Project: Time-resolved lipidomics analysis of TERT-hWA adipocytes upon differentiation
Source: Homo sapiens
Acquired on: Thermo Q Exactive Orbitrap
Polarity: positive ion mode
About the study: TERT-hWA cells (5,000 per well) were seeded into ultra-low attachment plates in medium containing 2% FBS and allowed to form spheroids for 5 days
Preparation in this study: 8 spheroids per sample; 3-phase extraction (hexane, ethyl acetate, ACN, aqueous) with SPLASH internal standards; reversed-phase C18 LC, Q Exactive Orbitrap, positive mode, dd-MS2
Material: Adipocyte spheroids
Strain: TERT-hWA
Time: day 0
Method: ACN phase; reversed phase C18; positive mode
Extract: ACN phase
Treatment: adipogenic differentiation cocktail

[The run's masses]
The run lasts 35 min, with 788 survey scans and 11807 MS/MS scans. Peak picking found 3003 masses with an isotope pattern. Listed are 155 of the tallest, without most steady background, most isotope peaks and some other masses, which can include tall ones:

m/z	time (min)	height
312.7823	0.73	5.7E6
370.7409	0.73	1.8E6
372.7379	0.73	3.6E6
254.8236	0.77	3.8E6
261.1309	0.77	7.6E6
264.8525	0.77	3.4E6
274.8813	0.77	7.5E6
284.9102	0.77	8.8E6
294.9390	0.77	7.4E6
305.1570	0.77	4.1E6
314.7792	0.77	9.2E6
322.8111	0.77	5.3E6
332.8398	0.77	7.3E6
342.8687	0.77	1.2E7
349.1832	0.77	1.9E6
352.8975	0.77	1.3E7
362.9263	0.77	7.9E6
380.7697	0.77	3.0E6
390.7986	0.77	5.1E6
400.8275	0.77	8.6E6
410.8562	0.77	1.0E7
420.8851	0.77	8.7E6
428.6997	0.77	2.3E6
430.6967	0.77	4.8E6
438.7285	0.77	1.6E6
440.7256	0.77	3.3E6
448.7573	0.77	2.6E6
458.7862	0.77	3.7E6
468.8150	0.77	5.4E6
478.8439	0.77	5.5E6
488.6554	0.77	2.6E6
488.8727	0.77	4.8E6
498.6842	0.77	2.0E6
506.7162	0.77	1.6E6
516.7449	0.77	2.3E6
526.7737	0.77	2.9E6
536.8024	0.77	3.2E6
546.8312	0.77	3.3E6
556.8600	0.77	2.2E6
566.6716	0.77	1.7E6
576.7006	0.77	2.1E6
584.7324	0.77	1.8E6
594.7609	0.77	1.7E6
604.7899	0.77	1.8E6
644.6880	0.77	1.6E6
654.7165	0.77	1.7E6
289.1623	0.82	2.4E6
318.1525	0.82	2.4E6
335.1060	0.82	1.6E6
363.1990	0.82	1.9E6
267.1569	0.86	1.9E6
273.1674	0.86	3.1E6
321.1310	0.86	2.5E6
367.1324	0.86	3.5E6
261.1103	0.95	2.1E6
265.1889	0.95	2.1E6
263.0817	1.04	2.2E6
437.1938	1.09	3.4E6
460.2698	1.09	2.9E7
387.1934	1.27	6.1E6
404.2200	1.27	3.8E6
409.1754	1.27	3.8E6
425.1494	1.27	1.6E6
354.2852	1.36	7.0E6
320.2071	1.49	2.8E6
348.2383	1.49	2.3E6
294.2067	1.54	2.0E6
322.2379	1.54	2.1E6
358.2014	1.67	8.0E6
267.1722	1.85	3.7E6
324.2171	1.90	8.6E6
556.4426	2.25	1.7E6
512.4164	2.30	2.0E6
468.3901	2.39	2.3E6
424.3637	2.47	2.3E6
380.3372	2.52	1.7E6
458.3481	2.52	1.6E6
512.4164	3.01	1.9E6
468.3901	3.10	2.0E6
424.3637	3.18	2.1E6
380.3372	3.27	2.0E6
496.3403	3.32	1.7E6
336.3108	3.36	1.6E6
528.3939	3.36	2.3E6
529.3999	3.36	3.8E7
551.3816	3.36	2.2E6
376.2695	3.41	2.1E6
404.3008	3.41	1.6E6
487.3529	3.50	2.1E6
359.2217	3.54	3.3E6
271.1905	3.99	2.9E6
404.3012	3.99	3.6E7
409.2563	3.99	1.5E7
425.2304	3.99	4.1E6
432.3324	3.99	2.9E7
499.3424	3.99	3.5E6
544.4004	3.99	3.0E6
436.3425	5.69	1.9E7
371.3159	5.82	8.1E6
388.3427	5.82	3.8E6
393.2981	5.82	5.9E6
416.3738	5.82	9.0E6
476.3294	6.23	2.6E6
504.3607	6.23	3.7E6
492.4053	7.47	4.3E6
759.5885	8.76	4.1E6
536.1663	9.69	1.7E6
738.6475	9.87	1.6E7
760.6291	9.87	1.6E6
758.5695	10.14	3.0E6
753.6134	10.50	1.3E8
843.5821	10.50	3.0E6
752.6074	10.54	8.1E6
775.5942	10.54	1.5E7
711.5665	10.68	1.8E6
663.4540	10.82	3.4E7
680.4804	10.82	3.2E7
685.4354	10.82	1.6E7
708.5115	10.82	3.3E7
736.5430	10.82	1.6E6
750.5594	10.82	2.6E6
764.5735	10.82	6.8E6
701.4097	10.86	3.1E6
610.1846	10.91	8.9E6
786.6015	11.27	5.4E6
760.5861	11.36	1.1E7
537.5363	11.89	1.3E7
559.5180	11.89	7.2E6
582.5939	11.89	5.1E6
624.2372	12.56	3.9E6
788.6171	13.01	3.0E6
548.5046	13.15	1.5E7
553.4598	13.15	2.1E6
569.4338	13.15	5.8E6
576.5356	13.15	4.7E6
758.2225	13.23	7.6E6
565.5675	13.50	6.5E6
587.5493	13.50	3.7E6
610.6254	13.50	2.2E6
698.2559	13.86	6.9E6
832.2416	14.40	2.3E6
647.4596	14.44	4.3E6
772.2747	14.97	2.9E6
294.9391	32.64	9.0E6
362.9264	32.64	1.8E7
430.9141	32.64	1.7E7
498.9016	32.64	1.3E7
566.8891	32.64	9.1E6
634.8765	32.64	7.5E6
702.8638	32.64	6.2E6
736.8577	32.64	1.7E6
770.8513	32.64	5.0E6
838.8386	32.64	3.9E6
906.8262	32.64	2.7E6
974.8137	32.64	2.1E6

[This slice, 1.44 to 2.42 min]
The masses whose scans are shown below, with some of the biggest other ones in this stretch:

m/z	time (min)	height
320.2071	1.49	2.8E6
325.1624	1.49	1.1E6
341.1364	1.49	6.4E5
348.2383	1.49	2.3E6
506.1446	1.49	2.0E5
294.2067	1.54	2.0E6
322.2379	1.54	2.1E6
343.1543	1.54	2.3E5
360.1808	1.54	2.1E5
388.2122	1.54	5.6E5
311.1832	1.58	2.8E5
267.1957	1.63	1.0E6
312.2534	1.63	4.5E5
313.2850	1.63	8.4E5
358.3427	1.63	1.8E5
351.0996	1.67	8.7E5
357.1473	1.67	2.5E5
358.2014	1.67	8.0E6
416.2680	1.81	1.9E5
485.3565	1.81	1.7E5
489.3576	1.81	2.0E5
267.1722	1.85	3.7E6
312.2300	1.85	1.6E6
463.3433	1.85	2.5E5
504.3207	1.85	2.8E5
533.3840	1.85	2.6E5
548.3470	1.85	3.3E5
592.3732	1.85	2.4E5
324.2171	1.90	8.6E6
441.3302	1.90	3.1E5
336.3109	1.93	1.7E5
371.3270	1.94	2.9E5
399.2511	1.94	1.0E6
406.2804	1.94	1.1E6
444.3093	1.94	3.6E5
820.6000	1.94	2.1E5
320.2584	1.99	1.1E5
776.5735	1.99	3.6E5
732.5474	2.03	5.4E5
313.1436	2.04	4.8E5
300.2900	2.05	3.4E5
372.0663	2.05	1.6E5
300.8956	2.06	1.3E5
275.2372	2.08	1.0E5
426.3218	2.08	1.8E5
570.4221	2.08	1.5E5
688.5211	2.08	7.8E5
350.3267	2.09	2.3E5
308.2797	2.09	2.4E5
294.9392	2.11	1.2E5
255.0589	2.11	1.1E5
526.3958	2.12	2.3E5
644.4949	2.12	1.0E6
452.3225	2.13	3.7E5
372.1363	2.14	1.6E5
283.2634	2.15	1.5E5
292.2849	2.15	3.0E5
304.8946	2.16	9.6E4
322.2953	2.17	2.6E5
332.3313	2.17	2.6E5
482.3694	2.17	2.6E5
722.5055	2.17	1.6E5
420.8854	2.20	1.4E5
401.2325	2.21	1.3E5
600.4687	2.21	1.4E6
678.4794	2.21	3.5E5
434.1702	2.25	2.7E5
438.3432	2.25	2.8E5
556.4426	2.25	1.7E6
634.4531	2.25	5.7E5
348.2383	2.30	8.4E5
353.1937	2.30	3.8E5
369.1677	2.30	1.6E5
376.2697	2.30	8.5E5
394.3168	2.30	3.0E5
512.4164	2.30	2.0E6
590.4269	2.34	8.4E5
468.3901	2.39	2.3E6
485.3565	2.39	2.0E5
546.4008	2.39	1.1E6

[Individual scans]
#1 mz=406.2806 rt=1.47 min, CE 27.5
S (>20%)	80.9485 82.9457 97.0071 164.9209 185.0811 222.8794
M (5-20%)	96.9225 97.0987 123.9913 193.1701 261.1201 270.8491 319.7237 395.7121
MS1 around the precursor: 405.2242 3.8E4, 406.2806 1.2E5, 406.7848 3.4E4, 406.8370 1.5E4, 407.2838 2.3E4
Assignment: Tentative composition C20H40NO7+. Some main peaks are unassigned, so the spectrum may be mixed.

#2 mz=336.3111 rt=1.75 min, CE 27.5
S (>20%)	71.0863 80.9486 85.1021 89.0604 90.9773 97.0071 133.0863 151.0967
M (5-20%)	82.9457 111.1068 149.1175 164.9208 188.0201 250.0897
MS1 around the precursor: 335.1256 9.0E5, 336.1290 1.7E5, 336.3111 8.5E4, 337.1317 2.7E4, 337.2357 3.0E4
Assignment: [M+NH4]+ of C18H38O4; a weak lead is Triethylene Glycol Monododecyl Ether, CCCCCCCCCCCCOCCOCCOCCO or something close to it. The spectrum may be mixed.

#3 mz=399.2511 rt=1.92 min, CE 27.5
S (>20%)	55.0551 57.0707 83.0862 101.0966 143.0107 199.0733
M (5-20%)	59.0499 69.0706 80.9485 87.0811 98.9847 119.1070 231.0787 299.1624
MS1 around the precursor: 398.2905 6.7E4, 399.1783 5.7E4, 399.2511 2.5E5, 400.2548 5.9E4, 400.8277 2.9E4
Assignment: Peaks explained: 199.0733 C6H16O5P+, 101.0966 C6H13O+, 57.0707 C4H9+. Tri(butoxyethyl)phosphate, CCCCOCCOP(=O)(OCCOCCCC)OCCOCCCC; C18H39O7P, [M+H]+. No standard was run.
Structure candidates for C18H39O7P [M+H]+, most likely first:
95% Tri(butoxyethyl)phosphate, CCCCOCCOP(=O)(OCCOCCCC)OCCOCCCC
5% none of these

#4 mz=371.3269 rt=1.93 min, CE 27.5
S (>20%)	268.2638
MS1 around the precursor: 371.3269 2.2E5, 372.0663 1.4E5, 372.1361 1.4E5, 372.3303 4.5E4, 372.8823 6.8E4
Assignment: Ion formula C21H43N2O3+; adduct and structure open.

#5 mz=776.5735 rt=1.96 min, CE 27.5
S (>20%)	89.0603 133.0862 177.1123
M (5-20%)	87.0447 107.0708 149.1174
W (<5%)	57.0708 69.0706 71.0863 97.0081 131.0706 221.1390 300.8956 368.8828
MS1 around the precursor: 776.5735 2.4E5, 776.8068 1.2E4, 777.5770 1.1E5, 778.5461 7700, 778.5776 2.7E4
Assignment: Fragments: 133.0862 C6H13O3+, 89.0603 C4H9O2+. Tentative composition C38H82NO14+.
Structure candidates for C38H78O14 [M+NH4]+, most likely first:
42% CCCCCCCCCCCCOCCOCCOCCOCCOCCOCCOCCOCCOCCOCCOCCOCCOCCO
58% none of these

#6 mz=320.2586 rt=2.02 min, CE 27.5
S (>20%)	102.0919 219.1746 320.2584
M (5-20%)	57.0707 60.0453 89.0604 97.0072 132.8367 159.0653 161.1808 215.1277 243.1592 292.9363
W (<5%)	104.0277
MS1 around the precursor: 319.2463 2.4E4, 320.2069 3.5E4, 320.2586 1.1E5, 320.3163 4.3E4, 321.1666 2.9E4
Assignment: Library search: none. Tentative formulas, best first: C20H34NO2+ 0.68. Under C20H34NO2+: fragments: 219.1746 C15H23O+, 102.0919 C5H12NO+. The spectrum may be mixed.

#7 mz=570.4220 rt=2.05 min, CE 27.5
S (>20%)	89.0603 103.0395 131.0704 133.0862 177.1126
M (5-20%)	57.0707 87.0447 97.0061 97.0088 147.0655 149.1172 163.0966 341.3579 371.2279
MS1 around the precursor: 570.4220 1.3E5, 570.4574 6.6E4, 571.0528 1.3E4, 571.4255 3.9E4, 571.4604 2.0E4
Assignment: Fragment formulas: 133.0862 C6H13O3+, 89.0603 C4H9O2+. C28H60NO10+; most likely C28H56O10 as [M+NH4]+. No structure assigned.
Structure candidates for C28H56O10 [M+NH4]+, most likely first:
12% CCCCCCCCCCCCOC(=O)COCCOCCOCCOCCOCCOCCOCCO (in silico)
5% CCCCCCCCCCCCOCCOCCOCCOCCOCCOCCOCCOCC(=O)O
83% none of these

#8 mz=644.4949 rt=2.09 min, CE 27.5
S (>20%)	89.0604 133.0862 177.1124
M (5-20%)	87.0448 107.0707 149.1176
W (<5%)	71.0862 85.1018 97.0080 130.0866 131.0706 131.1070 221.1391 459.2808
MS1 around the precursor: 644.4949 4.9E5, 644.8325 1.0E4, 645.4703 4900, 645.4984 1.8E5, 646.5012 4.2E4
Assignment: Assigned ions: 133.0862 C6H13O3+, 89.0604 C4H9O2+. C32H70NO11+; most likely C32H66O11 as [M+NH4]+. No structure assigned.
Structure candidates for C32H66O11 [M+NH4]+, most likely first:
37% CCCCCCCCCCCCOCCOCCOCCOCCOCCOCCOCCOCCOCCOCCO
6% CC(C)CC(C)CC(CC(C)C)OCCOCCOCCOCCOCCOCCOCCOCCOCCOCCO
4% CCCCCCCCCCC(C)OCCOCCOCCOCCOCCOCCOCCOCCOCCOCCO (in silico)
53% none of these

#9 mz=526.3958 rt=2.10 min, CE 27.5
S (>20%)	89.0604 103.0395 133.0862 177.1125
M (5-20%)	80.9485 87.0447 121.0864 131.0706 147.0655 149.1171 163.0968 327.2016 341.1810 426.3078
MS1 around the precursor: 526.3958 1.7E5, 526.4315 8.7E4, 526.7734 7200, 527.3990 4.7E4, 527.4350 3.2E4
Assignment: Assigned ions: 177.1125 C8H17O4+, 133.0862 C6H13O3+, 131.0706 C6H11O3+, 103.0395 C4H7O3+, 89.0604 C4H9O2+, 87.0447 C4H7O2+. C26H56NO9+; most likely C26H52O9 as [M+NH4]+. No structure assigned.

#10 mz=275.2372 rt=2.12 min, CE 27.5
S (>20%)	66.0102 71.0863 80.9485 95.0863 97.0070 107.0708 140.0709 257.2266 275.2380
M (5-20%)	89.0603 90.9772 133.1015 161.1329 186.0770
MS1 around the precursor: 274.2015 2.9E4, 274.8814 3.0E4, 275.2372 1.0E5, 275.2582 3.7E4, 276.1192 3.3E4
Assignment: Peaks explained: 257.2266 C19H29+, 161.1329 C12H17+, 133.1015 C10H13+, 95.0863 C7H11+, 71.0863 C5H11+. Ion formula C19H31O+; adduct and structure open.

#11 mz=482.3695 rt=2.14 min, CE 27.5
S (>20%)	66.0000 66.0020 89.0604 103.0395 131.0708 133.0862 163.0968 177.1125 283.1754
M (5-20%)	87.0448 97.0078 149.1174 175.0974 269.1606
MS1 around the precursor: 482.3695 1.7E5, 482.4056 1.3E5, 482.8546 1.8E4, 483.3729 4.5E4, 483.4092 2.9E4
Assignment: Fragments: 177.1125 C8H17O4+, 163.0968 C7H15O4+, 133.0862 C6H13O3+, 131.0708 C6H11O3+, 103.0395 C4H7O3+, 89.0604 C4H9O2+. C24H52NO8+; most likely C24H48O8 as [M+NH4]+. No structure assigned.
Structure candidates for C24H48O8 [M+NH4]+, most likely first:
16% 3,6,9,12,15,18-Hexaoxatriacontanoic acid, CCCCCCCCCCCCOCCOCCOCCOCCOCCOCC(=O)O
8% CCCCCCCCCCCCOC(=O)COCCOCCOCCOCCOCCO (in silico)
76% none of these

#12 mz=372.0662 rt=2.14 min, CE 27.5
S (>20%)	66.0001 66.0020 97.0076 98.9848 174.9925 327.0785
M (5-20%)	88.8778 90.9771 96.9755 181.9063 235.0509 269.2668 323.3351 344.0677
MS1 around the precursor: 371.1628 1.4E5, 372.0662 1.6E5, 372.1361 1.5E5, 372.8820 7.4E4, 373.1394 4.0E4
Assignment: Likely inorganic or metal-containing ion. A better scan would help confirm this. The spectrum may be mixed.

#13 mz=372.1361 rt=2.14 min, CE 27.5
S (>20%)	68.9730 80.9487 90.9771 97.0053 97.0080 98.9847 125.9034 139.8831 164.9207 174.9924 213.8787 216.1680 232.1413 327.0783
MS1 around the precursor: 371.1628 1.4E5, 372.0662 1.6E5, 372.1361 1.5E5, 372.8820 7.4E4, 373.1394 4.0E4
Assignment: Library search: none. Tentative formulas, best first: C20H23NO4P+ 0.20. Precursor loses C2H7N to 327.0783. The spectrum may be mixed.

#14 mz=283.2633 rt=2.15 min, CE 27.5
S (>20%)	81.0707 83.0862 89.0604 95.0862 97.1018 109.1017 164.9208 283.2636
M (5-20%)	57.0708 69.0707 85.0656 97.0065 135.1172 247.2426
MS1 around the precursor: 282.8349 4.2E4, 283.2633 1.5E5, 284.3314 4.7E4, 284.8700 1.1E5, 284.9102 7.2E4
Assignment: Fragment formulas: 109.1017 C8H13+, 95.0862 C7H11+, 83.0862 C6H11+. C18H35O2+; most likely C18H34O2 as [M+H]+. No structure assigned.

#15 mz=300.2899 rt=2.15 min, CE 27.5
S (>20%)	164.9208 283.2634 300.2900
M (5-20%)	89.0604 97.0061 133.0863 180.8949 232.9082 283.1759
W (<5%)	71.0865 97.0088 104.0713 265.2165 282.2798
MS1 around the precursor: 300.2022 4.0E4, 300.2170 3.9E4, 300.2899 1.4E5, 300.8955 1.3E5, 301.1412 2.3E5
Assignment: Peaks explained: 283.2634 C18H35O2+, 71.0865 C5H11+. Tentative composition C18H38NO2+. Some main peaks are unassigned, so the spectrum may be mixed.

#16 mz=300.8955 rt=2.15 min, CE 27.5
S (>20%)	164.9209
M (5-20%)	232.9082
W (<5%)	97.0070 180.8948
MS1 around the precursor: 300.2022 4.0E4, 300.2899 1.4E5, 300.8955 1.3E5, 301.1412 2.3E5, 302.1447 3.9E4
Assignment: Likely inorganic or metal-containing ion. The spectrum may be mixed.

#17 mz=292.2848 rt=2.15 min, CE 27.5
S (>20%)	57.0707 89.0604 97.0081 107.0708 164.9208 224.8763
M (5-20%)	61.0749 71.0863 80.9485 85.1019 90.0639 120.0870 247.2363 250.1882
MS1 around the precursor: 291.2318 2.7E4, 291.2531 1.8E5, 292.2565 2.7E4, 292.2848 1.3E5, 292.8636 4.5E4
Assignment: Ion formula C16H38NO3+; adduct and structure open. A better scan would help confirm this. Some main peaks are unassigned, so the spectrum may be mixed.

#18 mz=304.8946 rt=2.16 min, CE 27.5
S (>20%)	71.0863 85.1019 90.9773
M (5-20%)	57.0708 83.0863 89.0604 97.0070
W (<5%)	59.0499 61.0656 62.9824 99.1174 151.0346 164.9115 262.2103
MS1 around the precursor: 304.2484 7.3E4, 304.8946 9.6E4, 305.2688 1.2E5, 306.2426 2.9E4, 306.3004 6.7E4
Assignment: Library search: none. Formula: undetermined. By mass alone: 89.0604 C4H9O2+, 85.1019 C6H13+. Often a marker: 89.0604 (polyethylene glycol unit); isomers are possible. The spectrum may be mixed.

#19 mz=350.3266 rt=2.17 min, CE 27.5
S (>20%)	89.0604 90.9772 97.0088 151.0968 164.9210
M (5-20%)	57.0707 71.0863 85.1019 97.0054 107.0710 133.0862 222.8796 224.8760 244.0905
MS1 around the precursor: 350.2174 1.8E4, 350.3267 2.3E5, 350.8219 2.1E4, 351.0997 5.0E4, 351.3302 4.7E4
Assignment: C19H44NO4+; most likely C19H40O4 as [M+NH4]+. No structure assigned. A better scan would help confirm this.
Structure candidates for C19H40O4 [M+NH4]+, most likely first:
39% 2-[2-(2-tridecoxyethoxy)ethoxy]ethanol, CCCCCCCCCCCCCOCCOCCOCCO
8% 2-[2-(2-tridecan-2-yloxyethoxy)ethoxy]ethanol, CCCCCCCCCCCC(C)OCCOCCOCCO
53% none of these

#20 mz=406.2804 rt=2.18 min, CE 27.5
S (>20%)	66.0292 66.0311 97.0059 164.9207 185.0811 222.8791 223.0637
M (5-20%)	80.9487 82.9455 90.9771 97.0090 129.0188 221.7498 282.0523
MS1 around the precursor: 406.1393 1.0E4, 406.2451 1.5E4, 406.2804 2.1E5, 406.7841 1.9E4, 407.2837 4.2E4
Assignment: Tentative composition C20H40NO7+. A better scan would help confirm this. Some main peaks are unassigned, so the spectrum may be mixed.

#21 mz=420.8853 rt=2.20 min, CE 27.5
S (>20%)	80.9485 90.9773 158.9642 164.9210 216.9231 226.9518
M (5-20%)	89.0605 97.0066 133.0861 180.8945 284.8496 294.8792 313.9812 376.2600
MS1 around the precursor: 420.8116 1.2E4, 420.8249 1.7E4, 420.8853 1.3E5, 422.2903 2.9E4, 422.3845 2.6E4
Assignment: Likely inorganic or metal-containing ion.

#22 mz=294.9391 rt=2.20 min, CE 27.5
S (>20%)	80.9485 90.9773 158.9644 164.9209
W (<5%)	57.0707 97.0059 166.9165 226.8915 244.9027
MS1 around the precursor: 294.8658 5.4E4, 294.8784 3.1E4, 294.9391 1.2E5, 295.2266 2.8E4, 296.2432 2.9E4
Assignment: Likely salt cluster ion. The spectrum may be mixed.

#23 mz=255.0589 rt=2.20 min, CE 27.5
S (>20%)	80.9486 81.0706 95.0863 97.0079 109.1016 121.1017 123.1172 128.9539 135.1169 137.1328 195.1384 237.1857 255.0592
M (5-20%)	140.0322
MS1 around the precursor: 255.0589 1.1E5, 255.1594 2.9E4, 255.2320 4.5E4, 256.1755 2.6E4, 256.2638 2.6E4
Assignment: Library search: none. Formula: undetermined. The spectrum may be mixed.

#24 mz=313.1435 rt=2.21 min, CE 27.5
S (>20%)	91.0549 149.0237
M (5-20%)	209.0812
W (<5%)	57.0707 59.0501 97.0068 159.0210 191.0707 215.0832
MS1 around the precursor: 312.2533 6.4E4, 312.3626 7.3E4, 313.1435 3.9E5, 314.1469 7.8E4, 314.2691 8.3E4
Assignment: Fragment formulas: 209.0812 C11H13O4+, 149.0237 C8H5O3+, 91.0549 C7H7+, 59.0501 C3H7O+. Likely Benzyl butyl phthalate, CCCCOC(=O)c1ccccc1C(=O)OCc1ccccc1 or a close isomer (C19H20O4, [M+H]+).

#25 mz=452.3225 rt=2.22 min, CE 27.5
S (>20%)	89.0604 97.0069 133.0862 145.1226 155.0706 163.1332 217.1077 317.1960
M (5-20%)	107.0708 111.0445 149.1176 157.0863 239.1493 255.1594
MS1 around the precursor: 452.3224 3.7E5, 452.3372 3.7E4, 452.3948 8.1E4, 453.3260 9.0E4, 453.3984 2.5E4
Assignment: Peaks explained: 163.1332 C8H19O3+, 155.0706 C8H11O3+, 145.1226 C8H17O2+, 89.0604 C4H9O2+. Likely Bis[2-(2-butoxyethoxy)ethyl] hexandioate, CCCCOCCOCCOC(=O)CCCCC(=O)OCCOCCOCCCC (C22H42O8, [M+NH4]+).
Structure candidates for C22H42O8 [M+NH4]+, most likely first:
71% Bis[2-(2-butoxyethoxy)ethyl] hexandioate, CCCCOCCOCCOC(=O)CCCCC(=O)OCCOCCOCCCC
29% none of these

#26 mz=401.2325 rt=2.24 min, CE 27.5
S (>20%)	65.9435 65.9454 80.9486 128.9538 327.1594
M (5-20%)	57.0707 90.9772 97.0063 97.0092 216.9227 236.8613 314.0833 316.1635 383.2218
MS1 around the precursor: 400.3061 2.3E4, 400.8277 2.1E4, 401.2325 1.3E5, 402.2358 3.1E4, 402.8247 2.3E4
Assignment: Assigned product ions: 383.2218 C24H31O4+, 327.1594 C20H23O4+, 57.0707 C4H9+. C24H33O5+; most likely C24H32O5 as [M+H]+. No structure assigned. Some main peaks are unassigned, so the spectrum may be mixed.

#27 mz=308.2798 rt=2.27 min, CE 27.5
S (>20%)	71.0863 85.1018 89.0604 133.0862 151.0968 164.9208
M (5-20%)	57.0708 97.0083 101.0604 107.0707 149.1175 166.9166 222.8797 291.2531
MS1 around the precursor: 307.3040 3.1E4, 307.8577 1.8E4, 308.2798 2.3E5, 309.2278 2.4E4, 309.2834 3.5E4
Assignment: Assigned product ions: 151.0968 C6H15O4+, 149.1175 C7H17O3+, 107.0707 C4H11O3+, 85.1018 C6H13+, 71.0863 C5H11+, 57.0708 C4H9+. C16H38NO4+; most likely C16H34O4 as [M+NH4]+. No structure assigned.
Structure candidates for C16H34O4 [M+NH4]+, most likely first:
22% 2-[2-(2-decoxyethoxy)ethoxy]ethanol, CCCCCCCCCCOCCOCCOCCO
16% 2-[2-(2-decan-2-yloxyethoxy)ethoxy]ethanol, CCCCCCCCC(C)OCCOCCOCCO
3% 2-[2-[2-(3-methylnonoxy)ethoxy]ethoxy]ethanol, CCCCCCC(C)CCOCCOCCOCCO
3% 2-[2-(2-decan-3-yloxyethoxy)ethoxy]ethanol, CCCCCCCC(CC)OCCOCCOCCO
56% none of these

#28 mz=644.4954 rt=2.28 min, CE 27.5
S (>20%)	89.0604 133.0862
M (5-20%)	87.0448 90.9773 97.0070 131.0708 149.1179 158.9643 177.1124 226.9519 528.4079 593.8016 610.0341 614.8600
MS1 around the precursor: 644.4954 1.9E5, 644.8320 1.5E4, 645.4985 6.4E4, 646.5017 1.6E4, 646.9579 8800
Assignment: Assigned product ions: 177.1124 C8H17O4+, 133.0862 C6H13O3+, 89.0604 C4H9O2+, 87.0448 C4H7O2+. [M+NH4]+ of C32H66O11; a weak lead is CCCCCCCCCCCCOCCOCCOCCOCCOCCOCCOCCOCCOCCOCCO or something close to it. Likely class: Organooxygen compounds.

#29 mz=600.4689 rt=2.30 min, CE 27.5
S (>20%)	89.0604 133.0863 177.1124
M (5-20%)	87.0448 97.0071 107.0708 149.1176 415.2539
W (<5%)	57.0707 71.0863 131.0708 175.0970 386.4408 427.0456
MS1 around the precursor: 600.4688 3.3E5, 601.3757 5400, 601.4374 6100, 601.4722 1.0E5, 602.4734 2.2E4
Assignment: Fragments: 177.1124 C8H17O4+, 133.0863 C6H13O3+, 89.0604 C4H9O2+. Likely Polidocanol, CCCCCCCCCCCCOCCOCCOCCOCCOCCOCCOCCOCCOCCO or a close isomer (C30H62O10, [M+NH4]+). Likely class: Organooxygen compounds.

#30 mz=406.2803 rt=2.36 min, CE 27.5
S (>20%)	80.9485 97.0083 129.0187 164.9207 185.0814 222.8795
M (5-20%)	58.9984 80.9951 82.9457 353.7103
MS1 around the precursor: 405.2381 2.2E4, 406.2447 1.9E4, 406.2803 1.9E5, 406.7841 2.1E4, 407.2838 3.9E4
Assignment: Peaks explained: 185.0814 C9H13O4+, 129.0187 C5H5O4+. Tentative composition C20H40NO7+. Some main peaks are unassigned, so the spectrum may be mixed.

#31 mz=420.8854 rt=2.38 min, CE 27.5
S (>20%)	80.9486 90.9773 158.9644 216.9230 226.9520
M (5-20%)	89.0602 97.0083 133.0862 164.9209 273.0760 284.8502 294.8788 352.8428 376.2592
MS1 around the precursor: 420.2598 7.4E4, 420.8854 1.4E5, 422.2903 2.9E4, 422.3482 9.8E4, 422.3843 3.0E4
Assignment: Likely inorganic or metal-containing ion.

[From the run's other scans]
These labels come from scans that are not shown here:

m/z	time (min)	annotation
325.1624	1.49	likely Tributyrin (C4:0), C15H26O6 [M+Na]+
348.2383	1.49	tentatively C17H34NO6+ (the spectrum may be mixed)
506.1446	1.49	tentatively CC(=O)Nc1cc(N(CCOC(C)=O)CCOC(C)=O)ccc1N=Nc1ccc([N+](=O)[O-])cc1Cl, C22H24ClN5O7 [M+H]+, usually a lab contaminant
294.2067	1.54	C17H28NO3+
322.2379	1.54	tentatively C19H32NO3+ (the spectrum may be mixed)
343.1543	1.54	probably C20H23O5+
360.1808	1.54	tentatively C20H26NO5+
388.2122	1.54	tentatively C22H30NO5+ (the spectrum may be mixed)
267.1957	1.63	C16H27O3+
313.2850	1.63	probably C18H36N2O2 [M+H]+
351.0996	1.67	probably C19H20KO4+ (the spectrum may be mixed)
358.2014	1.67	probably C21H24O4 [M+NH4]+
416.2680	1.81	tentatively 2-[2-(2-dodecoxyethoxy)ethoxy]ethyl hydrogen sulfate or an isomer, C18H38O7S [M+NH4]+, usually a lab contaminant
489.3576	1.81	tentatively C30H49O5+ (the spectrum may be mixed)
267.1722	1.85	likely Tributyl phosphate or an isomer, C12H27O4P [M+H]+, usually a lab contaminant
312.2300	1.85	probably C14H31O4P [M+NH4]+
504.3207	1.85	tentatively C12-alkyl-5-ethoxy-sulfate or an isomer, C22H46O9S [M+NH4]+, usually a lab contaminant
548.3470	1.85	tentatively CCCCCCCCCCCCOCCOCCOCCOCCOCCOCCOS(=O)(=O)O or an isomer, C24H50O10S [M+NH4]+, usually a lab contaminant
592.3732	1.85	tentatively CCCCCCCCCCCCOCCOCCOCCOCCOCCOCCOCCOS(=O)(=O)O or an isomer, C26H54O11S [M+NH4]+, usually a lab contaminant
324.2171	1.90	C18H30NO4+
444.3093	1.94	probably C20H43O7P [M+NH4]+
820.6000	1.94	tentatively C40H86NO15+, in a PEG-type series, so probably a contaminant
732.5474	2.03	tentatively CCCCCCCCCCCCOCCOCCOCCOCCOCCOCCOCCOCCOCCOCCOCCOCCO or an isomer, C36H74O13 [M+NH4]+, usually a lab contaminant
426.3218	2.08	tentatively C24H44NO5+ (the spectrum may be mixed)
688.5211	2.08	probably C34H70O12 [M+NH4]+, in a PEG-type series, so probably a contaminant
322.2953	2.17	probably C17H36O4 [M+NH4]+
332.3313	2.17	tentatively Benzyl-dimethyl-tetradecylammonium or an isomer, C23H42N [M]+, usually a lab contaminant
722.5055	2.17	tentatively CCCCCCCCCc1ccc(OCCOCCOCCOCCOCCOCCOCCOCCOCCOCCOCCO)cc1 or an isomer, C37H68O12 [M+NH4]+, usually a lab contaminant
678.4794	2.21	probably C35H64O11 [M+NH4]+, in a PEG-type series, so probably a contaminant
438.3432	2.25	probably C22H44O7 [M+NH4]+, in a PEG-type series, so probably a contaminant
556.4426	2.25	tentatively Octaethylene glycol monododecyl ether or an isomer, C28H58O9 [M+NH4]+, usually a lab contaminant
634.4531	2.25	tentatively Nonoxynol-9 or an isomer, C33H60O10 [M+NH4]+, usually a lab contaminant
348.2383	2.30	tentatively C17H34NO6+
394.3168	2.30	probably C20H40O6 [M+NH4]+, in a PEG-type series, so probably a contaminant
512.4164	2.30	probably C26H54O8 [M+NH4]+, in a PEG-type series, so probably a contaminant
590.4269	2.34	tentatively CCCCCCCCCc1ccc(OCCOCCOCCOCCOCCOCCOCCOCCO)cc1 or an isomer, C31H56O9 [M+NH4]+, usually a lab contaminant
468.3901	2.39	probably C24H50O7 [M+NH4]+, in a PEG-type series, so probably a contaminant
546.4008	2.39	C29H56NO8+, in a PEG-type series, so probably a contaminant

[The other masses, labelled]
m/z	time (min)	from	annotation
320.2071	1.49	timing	probably [M+NH4]+ of the molecule that gives 325.1624 (likely Tributyrin (C4:0))
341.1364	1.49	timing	probably [M+K]+ of the molecule that gives 325.1624 (likely Tributyrin (C4:0))
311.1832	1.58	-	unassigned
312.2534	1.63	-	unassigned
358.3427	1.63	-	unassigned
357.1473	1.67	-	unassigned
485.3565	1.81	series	probably a PEG-type polymer or detergent, one of a series with steps of C2H4O
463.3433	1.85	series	probably a PEG-type polymer or detergent, one of a series with steps of C2H4O
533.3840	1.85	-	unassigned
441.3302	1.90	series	probably a PEG-type polymer or detergent, one of a series with steps of C2H4O
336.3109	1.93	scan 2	tentatively Triethylene Glycol Monododecyl Ether or an isomer, C18H38O4 [M+NH4]+ (the spectrum may be mixed), usually a lab contaminant
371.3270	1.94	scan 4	C21H43N2O3+
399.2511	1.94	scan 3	Tri(butoxyethyl)phosphate, C18H39O7P [M+H]+, usually a lab contaminant
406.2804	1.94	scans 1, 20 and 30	tentatively C20H40NO7+ (the spectrum may be mixed)
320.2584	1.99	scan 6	unassigned
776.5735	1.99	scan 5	tentatively C38H82NO14+, in a PEG-type series, so probably a contaminant
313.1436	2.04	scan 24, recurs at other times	likely Benzyl butyl phthalate or an isomer, C19H20O4 [M+H]+, usually a lab contaminant (perhaps background, or a peak's tail)
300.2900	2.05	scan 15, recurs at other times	tentatively C18H38NO2+ (the spectrum may be mixed) (perhaps background, or a peak's tail)
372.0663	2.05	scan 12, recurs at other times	probably an inorganic or metal-containing ion (perhaps background, or a peak's tail)
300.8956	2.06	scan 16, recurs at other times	probably an inorganic or metal-containing ion (perhaps background, or a peak's tail)
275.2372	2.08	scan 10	C19H31O+
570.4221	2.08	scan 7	probably C28H56O10 [M+NH4]+, in a PEG-type series, so probably a contaminant
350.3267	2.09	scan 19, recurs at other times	probably C19H40O4 [M+NH4]+ (perhaps background, or a peak's tail)
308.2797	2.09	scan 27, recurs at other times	probably C16H34O4 [M+NH4]+ (perhaps background, or a peak's tail)
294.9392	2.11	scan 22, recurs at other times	probably a salt cluster ion (perhaps background, or a peak's tail)
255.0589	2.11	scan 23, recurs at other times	unassigned (perhaps background, or a peak's tail)
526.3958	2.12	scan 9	probably C26H52O9 [M+NH4]+, in a PEG-type series, so probably a contaminant
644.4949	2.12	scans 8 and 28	tentatively CCCCCCCCCCCCOCCOCCOCCOCCOCCOCCOCCOCCOCCOCCO or an isomer, C32H66O11 [M+NH4]+, usually a lab contaminant
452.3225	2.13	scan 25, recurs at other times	likely Bis[2-(2-butoxyethoxy)ethyl] hexandioate, C22H42O8 [M+NH4]+, usually a lab contaminant (perhaps background, or a peak's tail)
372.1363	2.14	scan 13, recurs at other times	unassigned (perhaps background, or a peak's tail)
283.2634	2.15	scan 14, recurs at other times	probably C18H34O2 [M+H]+ (perhaps background, or a peak's tail)
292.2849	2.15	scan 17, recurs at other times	probably C16H38NO3+ (the spectrum may be mixed) (perhaps background, or a peak's tail)
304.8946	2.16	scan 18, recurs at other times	unassigned (perhaps background, or a peak's tail)
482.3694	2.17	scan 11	probably C24H48O8 [M+NH4]+, in a PEG-type series, so probably a contaminant
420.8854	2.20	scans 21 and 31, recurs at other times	probably an inorganic or metal-containing ion (perhaps background, or a peak's tail)
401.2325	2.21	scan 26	probably C24H32O5 [M+H]+ (the spectrum may be mixed)
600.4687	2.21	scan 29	likely Polidocanol or an isomer, C30H62O10 [M+NH4]+, usually a lab contaminant
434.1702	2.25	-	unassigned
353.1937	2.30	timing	probably [M+Na]+ of the molecule that gives 348.2383 (tentatively C17H30O6)
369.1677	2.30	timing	probably [M+K]+ of the molecule that gives 348.2383 (tentatively C17H30O6)
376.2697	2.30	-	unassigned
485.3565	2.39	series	probably a PEG-type polymer or detergent, one of a series with steps of C2H4O

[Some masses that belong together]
- At 1.49 min, 3 masses probably come from one molecule, likely Tributyrin (C4:0) (C15H26O6): 325.1624 [M+Na]+, 320.2071 [M+NH4]+ and 341.1364 [M+K]+.
- At 2.30 min, 3 masses probably come from one molecule, C17H30O6: 348.2383 [M+NH4]+, 353.1937 [M+Na]+ and 369.1677 [M+K]+.